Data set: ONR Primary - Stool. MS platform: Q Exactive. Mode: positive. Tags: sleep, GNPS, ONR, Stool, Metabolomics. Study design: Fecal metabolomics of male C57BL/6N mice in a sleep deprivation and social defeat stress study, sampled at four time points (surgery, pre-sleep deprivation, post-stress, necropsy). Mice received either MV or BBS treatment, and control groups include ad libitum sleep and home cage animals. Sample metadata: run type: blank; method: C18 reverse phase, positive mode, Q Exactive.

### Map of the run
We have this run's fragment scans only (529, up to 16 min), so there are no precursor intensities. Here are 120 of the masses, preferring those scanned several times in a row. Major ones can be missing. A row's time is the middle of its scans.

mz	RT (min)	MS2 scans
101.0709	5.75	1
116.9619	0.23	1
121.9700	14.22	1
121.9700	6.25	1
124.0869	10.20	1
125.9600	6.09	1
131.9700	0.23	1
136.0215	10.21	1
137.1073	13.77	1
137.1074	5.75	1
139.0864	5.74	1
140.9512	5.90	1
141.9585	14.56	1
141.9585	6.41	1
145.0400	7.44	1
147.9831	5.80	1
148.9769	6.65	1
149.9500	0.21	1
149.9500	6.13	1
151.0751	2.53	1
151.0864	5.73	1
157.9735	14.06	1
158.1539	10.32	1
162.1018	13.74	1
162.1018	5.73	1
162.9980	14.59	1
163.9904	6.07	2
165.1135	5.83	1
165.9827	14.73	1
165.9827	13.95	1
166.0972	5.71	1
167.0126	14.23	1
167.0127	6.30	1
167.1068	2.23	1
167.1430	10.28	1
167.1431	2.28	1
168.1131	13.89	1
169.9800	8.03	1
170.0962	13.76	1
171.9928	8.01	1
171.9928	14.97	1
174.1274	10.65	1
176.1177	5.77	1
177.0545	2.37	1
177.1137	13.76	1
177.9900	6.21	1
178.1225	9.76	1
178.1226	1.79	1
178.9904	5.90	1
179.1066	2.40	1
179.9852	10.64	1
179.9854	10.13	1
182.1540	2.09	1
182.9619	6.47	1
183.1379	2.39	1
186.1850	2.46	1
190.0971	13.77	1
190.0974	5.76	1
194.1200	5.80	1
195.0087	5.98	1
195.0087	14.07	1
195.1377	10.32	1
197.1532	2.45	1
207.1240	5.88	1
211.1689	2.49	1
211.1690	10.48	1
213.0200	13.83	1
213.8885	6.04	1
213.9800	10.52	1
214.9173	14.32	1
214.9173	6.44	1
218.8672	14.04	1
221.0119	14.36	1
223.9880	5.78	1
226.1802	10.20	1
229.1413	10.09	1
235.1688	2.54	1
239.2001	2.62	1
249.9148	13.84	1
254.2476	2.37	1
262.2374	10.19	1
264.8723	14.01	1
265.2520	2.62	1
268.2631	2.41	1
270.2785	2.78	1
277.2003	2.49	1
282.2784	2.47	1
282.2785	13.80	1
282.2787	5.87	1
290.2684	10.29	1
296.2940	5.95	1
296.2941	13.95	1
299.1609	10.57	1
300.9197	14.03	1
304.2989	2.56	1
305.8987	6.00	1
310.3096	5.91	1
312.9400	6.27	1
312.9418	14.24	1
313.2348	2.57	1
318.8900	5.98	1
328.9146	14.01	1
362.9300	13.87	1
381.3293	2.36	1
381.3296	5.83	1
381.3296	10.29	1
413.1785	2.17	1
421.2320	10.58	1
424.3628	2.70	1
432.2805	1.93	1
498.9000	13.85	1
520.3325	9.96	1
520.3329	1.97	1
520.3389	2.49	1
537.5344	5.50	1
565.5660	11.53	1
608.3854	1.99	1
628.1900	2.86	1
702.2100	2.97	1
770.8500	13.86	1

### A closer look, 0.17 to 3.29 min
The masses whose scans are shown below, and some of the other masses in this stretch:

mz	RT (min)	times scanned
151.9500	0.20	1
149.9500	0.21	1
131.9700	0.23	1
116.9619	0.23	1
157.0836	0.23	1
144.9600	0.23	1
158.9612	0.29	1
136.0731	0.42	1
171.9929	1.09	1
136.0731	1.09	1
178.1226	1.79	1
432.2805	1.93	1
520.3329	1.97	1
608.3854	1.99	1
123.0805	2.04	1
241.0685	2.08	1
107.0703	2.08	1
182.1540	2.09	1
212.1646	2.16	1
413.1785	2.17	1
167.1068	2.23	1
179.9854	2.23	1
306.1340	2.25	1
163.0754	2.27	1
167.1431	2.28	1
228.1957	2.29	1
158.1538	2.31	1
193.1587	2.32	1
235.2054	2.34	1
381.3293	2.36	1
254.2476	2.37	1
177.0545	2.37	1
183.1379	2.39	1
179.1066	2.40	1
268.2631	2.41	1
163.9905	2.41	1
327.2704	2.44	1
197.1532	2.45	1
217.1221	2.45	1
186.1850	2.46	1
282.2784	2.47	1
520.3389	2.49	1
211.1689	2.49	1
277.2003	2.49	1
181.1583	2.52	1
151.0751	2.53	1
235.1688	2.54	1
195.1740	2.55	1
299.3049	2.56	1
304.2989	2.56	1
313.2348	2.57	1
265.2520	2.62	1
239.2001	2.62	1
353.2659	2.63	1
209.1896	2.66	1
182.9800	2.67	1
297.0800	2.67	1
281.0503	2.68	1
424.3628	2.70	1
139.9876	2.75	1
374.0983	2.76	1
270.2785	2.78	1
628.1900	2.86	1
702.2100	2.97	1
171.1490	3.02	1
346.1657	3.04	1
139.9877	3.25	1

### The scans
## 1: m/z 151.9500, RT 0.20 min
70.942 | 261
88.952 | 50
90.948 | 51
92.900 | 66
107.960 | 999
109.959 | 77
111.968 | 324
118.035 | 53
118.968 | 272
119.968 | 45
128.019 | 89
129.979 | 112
Reads as inorganic or metal-containing ion.

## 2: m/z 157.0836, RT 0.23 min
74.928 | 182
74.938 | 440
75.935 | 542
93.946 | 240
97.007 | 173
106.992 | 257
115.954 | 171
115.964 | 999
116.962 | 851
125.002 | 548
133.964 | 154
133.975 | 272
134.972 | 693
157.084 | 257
Tentative composition C6H14NaO3+. The call may need more than this one scan. Much of the strong signal is not assigned to this ion.

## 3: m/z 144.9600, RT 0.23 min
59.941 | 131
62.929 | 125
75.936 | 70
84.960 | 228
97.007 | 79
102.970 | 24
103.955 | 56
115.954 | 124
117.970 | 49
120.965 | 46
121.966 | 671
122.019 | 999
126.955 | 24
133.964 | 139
Reads as inorganic or metal-containing ion.

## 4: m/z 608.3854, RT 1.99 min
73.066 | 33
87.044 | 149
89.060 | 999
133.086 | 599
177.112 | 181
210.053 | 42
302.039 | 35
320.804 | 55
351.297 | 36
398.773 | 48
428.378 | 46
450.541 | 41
[M+NH4]+ of C26H54O14; best candidate, uncertain: HO-PEG13-OH, OCCOCCOCCOCCOCCOCCOCCOCCOCCOCCOCCOCCOCCO. Class: Organooxygen compounds.
Possible structures for C26H54O14 [M+NH4]+ (probability): HO-PEG13-OH, OCCOCCOCCOCCOCCOCCOCCOCCOCCOCCOCCOCCOCCO (55%) | none of these (45%)
Peak assignments: m/z 177.112 C8H17O4+ | m/z 133.086 C6H13O3+ | m/z 89.060 C4H9O2+ | m/z 87.044 C4H7O2+

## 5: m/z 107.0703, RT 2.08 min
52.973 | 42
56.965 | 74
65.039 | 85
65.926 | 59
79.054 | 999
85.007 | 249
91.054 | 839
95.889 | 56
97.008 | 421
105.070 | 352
Tentative composition C4H11O3+. The call may need more than this one scan. Much of the strong signal is not assigned to this ion.

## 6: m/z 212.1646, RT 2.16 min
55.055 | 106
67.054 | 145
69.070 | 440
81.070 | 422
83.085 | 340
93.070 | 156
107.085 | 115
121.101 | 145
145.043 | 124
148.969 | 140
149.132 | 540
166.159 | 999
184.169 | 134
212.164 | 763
The ion is C12H22NO2+.
Peak assignments: m/z 212.164 C12H22NO2+ precursor | m/z 184.169 C11H22NO+ (loss of CO) | m/z 166.159 C11H20N+ (loss of CH2O2) | m/z 149.132 C11H17+ (loss of CH5NO2) | m/z 121.101 C9H13+ (loss of C3H9NO2) | m/z 107.085 C8H11+ (loss of C4H11NO2) | m/z 93.070 C7H9+ (loss of C5H13NO2) | m/z 83.085 C6H11+ (loss of C6H11NO2) | m/z 81.070 C6H9+ (loss of C6H13NO2) | m/z 69.070 C5H9+ (loss of C7H13NO2) | m/z 67.054 C5H7+ (loss of C7H15NO2) | m/z 55.055 C4H7+ (loss of C8H15NO2)

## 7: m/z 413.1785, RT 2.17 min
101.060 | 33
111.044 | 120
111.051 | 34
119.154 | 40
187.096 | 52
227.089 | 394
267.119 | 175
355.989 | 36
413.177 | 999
Ion C18H30NaO9+, likely [M+Na]+ of C18H30O9; structure open.
Peak assignments: m/z 413.177 C18H30NaO9+ precursor | m/z 267.119 C12H20NaO5+ (loss of C6H10O4) | m/z 227.089 C9H16NaO5+ (loss of C9H14O4) | m/z 187.096 C9H15O4+ | m/z 111.044 C6H7O2+ | m/z 101.060 C5H9O2+

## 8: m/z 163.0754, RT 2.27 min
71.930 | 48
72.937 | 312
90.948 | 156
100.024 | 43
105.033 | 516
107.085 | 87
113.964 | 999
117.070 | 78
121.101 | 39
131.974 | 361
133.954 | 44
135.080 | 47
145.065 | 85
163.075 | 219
The ion is C10H11O2+. Much of the strong signal is not assigned to this ion.

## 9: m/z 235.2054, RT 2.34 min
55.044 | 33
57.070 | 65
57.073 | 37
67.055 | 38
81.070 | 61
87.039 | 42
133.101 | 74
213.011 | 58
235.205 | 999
The ion is C16H27O+.
Possible structures for C16H28O2 [M+H-H2O]+ (probability): 1-methoxy-4,4,8-trimethyltricyclo[6.3.1.02,5]dodecan-9-ol, COC12CCC(O)C(C)(CCC3C1CC3(C)C)C2 (11%) | CCCCC1OCC2(CO)C(C)C=C(C)C1C2C (5%) | none of these (84%)
Peak assignments: m/z 235.205 C16H27O+ precursor | m/z 133.101 C10H13+ (loss of C6H14O) | m/z 81.070 C6H9+ (loss of C10H18O) | m/z 67.055 C5H7+ (loss of C11H20O) | m/z 57.070 C4H9+ (loss of C12H18O)

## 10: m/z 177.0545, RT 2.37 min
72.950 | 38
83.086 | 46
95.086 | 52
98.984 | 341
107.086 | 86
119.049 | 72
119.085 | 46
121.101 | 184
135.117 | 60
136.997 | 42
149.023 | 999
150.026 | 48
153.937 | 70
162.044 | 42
Ion C10H9O3+, likely [M+H]+ of C10H8O3; structure open. A better scan would help confirm this.
Peak assignments: m/z 149.023 C8H5O3+ (loss of C2H4) | m/z 119.049 C8H7O+ (loss of C2H2O2)

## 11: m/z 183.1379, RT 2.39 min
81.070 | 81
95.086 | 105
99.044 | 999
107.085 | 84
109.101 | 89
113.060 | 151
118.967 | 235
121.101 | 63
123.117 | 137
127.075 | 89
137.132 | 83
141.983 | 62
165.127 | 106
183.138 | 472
Ion C11H19O2+, likely [M+H]+ of C11H18O2; structure open.
Peak assignments: m/z 183.138 C11H19O2+ precursor | m/z 165.127 C11H17O+ (loss of H2O) | m/z 137.132 C10H17+ (loss of CH2O2) | m/z 127.075 C7H11O2+ (loss of C4H8) | m/z 123.117 C9H15+ (loss of C2H4O2) | m/z 121.101 C9H13+ (loss of C2H6O2) | m/z 113.060 C6H9O2+ (loss of C5H10) | m/z 109.101 C8H13+ (loss of C3H6O2) | m/z 107.085 C8H11+ (loss of C3H8O2) | m/z 99.044 C5H7O2+ (loss of C6H12) | m/z 95.086 C7H11+ (loss of C4H8O2) | m/z 81.070 C6H9+ (loss of C5H10O2)

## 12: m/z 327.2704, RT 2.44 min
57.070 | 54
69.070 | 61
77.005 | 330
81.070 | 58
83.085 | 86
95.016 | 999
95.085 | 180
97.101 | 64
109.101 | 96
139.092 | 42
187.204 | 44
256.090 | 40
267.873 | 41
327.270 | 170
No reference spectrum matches. No formula scored well.

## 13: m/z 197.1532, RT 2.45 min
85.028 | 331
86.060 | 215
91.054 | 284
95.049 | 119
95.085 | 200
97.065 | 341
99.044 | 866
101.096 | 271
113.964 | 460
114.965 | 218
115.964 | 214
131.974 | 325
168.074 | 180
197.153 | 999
The ion is C12H21O2+.
Peak assignments: m/z 197.153 C12H21O2+ precursor | m/z 101.096 C6H13O+ (loss of C6H8O) | m/z 99.044 C5H7O2+ (loss of C7H14) | m/z 97.065 C6H9O+ (loss of C6H12O) | m/z 95.085 C7H11+ (loss of C5H10O2) | m/z 95.049 C6H7O+ (loss of C6H14O) | m/z 91.054 C7H7+ | m/z 85.028 C4H5O2+ (loss of C8H16)

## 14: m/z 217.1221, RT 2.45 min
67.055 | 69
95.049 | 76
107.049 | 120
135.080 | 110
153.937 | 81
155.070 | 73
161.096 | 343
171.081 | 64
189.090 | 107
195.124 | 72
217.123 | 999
The ion is C14H17O2+.
Peak assignments: m/z 217.123 C14H17O2+ precursor | m/z 189.090 C12H13O2+ (loss of C2H4) | m/z 171.081 C12H11O+ (loss of C2H6O) | m/z 161.096 C11H13O+ (loss of C3H4O) | m/z 135.080 C9H11O+ (loss of C5H6O) | m/z 107.049 C7H7O+ (loss of C7H10O) | m/z 95.049 C6H7O+ (loss of C8H10O) | m/z 67.055 C5H7+ (loss of C9H10O2)

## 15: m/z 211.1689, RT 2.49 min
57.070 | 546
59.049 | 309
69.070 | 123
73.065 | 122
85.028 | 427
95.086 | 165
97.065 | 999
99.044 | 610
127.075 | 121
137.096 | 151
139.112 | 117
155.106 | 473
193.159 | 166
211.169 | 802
Ion C13H23O2+, likely [M+H]+ of C13H22O2; structure open. Class: Organooxygen compounds.
Peak assignments: m/z 211.169 C13H23O2+ precursor | m/z 193.159 C13H21O+ (loss of H2O) | m/z 155.106 C9H15O2+ (loss of C4H8) | m/z 139.112 C9H15O+ (loss of C4H8O) | m/z 137.096 C9H13O+ (loss of C4H10O) | m/z 127.075 C7H11O2+ (loss of C6H12) | m/z 99.044 C5H7O2+ (loss of C8H16) | m/z 97.065 C6H9O+ (loss of C7H14O) | m/z 95.086 C7H11+ (loss of C6H12O2) | m/z 85.028 C4H5O2+ (loss of C9H18) | m/z 73.065 C4H9O+ (loss of C9H14O) | m/z 69.070 C5H9+ (loss of C8H14O2) | m/z 59.049 C3H7O+ (loss of C10H16O) | m/z 57.070 C4H9+ (loss of C9H14O2)

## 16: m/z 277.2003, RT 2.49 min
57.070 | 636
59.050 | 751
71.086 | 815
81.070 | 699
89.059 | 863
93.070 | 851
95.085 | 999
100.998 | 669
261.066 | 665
Ion C14H29O5+, likely [M+H]+ of C14H28O5; structure open. A better scan would help confirm this.
Peak assignments: m/z 95.085 C7H11+ | m/z 93.070 C7H9+ | m/z 89.059 C4H9O2+ (loss of C10H20O3) | m/z 81.070 C6H9+ | m/z 71.086 C5H11+ | m/z 59.050 C3H7O+ | m/z 57.070 C4H9+

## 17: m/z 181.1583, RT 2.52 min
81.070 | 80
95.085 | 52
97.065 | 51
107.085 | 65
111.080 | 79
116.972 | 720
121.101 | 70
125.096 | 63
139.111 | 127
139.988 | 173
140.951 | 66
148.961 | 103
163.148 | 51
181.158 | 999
The ion is C12H21O+.

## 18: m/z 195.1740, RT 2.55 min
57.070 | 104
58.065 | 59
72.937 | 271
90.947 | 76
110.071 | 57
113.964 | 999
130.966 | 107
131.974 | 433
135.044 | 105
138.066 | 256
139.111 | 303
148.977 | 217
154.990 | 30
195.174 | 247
Tentative composition C13H23O+. The call may need more than this one scan. Much of the strong signal is not assigned to this ion.

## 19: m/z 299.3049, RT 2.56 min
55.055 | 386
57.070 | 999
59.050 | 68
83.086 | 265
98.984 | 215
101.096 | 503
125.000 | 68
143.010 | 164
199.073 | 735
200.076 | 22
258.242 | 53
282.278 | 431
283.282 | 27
Tentative composition C18H39N2O+.
Peak assignments: m/z 282.278 C18H36NO+ (loss of NH3) | m/z 101.096 C6H13O+ (loss of C12H26N2) | m/z 83.086 C6H11+ | m/z 59.050 C3H7O+ | m/z 57.070 C4H9+ | m/z 55.055 C4H7+

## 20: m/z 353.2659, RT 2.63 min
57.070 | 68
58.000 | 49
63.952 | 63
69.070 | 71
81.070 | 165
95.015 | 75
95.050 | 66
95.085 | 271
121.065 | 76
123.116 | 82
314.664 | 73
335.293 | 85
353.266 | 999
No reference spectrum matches. No formula scored well.

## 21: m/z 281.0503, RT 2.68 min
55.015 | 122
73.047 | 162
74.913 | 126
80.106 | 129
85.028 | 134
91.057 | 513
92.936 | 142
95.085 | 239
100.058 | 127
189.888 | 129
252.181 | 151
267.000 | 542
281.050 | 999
Reads as siloxane background ion. A better scan would help confirm this.

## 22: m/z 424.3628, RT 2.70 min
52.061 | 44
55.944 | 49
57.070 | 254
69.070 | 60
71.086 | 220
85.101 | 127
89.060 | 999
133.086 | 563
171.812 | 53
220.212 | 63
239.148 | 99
[M+NH4]+ of C22H46O6: Laureth-5, CCCCCCCCCCCCOCCOCCOCCOCCOCCO, or an isomer much like it. Class: Organooxygen compounds.
Possible structures for C22H46O6 [M+NH4]+ (probability): Laureth-5, CCCCCCCCCCCCOCCOCCOCCOCCOCCO (38%) | CCCCCC(C)CCCCCOCCOCCOCCOCCOCCO (7%) | CCCCCCCCC(C)CCOCCOCCOCCOCCOCCO (6%) | CCCCCCC(C)CCCCOCCOCCOCCOCCOCCO (3%) | none of these (46%)
Peak assignments: m/z 239.148 C10H23O6+ (loss of C12H27N) | m/z 85.101 C6H13+ | m/z 71.086 C5H11+ | m/z 69.070 C5H9+ | m/z 57.070 C4H9+

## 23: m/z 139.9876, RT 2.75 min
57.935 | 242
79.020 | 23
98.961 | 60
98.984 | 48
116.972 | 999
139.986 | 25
Reads as inorganic or metal-containing ion.

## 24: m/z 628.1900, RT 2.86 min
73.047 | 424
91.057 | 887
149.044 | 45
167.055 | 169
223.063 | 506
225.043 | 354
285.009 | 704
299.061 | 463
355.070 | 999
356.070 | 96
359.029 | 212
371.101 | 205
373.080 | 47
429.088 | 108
Reads as siloxane background ion.

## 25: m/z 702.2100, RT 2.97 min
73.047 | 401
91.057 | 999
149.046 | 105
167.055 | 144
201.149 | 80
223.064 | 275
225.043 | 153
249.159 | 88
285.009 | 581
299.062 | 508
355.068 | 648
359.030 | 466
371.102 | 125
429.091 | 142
Reads as siloxane background ion.

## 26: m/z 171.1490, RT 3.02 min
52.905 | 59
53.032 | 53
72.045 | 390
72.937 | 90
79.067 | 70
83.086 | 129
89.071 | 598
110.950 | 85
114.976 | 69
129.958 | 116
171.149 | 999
[M+H]+ of C9H18N2O; best candidate, uncertain: 3-Cyclohexyl-1,1-dimethylurea, CN(C)C(=O)NC1CCCCC1. A better scan would help confirm this.
Possible structures for C9H18N2O [M+H]+ (probability): 3-Cyclohexyl-1,1-dimethylurea, CN(C)C(=O)NC1CCCCC1 (55%) | none of these (45%)
Peak assignments: m/z 171.149 C9H19N2O+ precursor | m/z 89.071 C3H9N2O+ (loss of C6H10) | m/z 83.086 C6H11+ (loss of C3H8N2O) | m/z 72.045 C3H6NO+ (loss of C6H13N)

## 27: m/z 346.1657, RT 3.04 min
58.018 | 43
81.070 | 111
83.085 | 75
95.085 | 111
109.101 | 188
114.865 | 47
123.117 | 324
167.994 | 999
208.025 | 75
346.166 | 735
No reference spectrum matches. Ranked ion formulas (unconfirmed): C20H28NS2+, score 0.10.

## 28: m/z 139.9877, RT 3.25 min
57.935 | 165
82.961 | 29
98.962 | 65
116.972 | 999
Reads as inorganic or metal-containing ion.

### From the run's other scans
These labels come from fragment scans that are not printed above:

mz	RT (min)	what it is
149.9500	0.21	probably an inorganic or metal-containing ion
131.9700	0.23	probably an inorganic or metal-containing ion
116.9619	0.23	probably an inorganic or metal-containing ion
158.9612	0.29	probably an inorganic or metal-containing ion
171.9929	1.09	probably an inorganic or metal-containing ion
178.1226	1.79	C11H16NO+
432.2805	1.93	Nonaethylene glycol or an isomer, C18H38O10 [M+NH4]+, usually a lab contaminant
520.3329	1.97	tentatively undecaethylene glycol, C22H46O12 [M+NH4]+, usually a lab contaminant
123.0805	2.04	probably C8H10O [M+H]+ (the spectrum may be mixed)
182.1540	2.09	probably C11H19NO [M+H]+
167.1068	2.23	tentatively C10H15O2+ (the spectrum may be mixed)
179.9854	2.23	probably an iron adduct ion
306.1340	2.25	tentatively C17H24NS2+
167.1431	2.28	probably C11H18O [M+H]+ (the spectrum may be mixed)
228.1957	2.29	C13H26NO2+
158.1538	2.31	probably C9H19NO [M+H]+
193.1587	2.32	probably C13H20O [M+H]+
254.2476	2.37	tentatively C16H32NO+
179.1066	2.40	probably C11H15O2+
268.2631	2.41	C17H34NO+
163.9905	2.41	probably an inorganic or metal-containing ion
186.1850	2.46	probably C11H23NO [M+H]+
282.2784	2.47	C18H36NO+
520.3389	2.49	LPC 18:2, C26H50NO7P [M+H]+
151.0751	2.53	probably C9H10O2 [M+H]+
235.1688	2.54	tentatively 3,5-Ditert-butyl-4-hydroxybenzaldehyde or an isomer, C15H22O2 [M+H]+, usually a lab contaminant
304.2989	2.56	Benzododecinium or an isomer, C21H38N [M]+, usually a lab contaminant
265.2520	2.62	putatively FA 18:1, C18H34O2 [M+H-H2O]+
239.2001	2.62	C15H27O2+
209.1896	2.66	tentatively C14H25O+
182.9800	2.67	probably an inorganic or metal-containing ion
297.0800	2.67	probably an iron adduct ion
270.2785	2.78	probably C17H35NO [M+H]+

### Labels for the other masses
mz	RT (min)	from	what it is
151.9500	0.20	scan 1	probably an inorganic or metal-containing ion
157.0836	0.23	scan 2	tentatively C6H14NaO3+ (the spectrum may be mixed)
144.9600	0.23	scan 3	probably an inorganic or metal-containing ion
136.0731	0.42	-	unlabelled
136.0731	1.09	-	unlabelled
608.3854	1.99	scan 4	tentatively HO-PEG13-OH, C26H54O14 [M+NH4]+, usually a lab contaminant
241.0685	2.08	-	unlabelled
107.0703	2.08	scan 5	tentatively C4H11O3+ (the spectrum may be mixed)
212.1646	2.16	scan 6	C12H22NO2+
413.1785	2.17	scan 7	probably C18H30O9 [M+Na]+
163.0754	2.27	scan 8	probably C10H11O2+ (the spectrum may be mixed)
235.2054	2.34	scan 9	C16H27O+
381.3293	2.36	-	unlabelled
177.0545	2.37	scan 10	probably C10H8O3 [M+H]+
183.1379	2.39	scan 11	probably C11H18O2 [M+H]+
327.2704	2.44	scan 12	unlabelled
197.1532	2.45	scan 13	C12H21O2+
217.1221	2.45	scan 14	C14H17O2+
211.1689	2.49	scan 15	probably C13H22O2 [M+H]+
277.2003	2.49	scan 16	probably C14H28O5 [M+H]+
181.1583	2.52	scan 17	probably C12H21O+
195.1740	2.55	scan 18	tentatively C13H23O+ (the spectrum may be mixed)
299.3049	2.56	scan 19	tentatively C18H39N2O+
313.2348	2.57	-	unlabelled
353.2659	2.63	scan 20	unlabelled
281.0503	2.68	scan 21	probably a siloxane background ion
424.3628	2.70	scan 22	Laureth-5 or an isomer, C22H46O6 [M+NH4]+, usually a lab contaminant
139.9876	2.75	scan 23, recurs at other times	probably an inorganic or metal-containing ion (perhaps background, or a peak's tail)
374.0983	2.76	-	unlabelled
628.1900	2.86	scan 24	probably a siloxane background ion
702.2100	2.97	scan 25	probably a siloxane background ion
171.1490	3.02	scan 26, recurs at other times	tentatively 3-Cyclohexyl-1,1-dimethylurea, C9H18N2O [M+H]+ (perhaps background, or a peak's tail)
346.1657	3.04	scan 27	unlabelled
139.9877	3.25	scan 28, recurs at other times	probably an inorganic or metal-containing ion (perhaps background, or a peak's tail)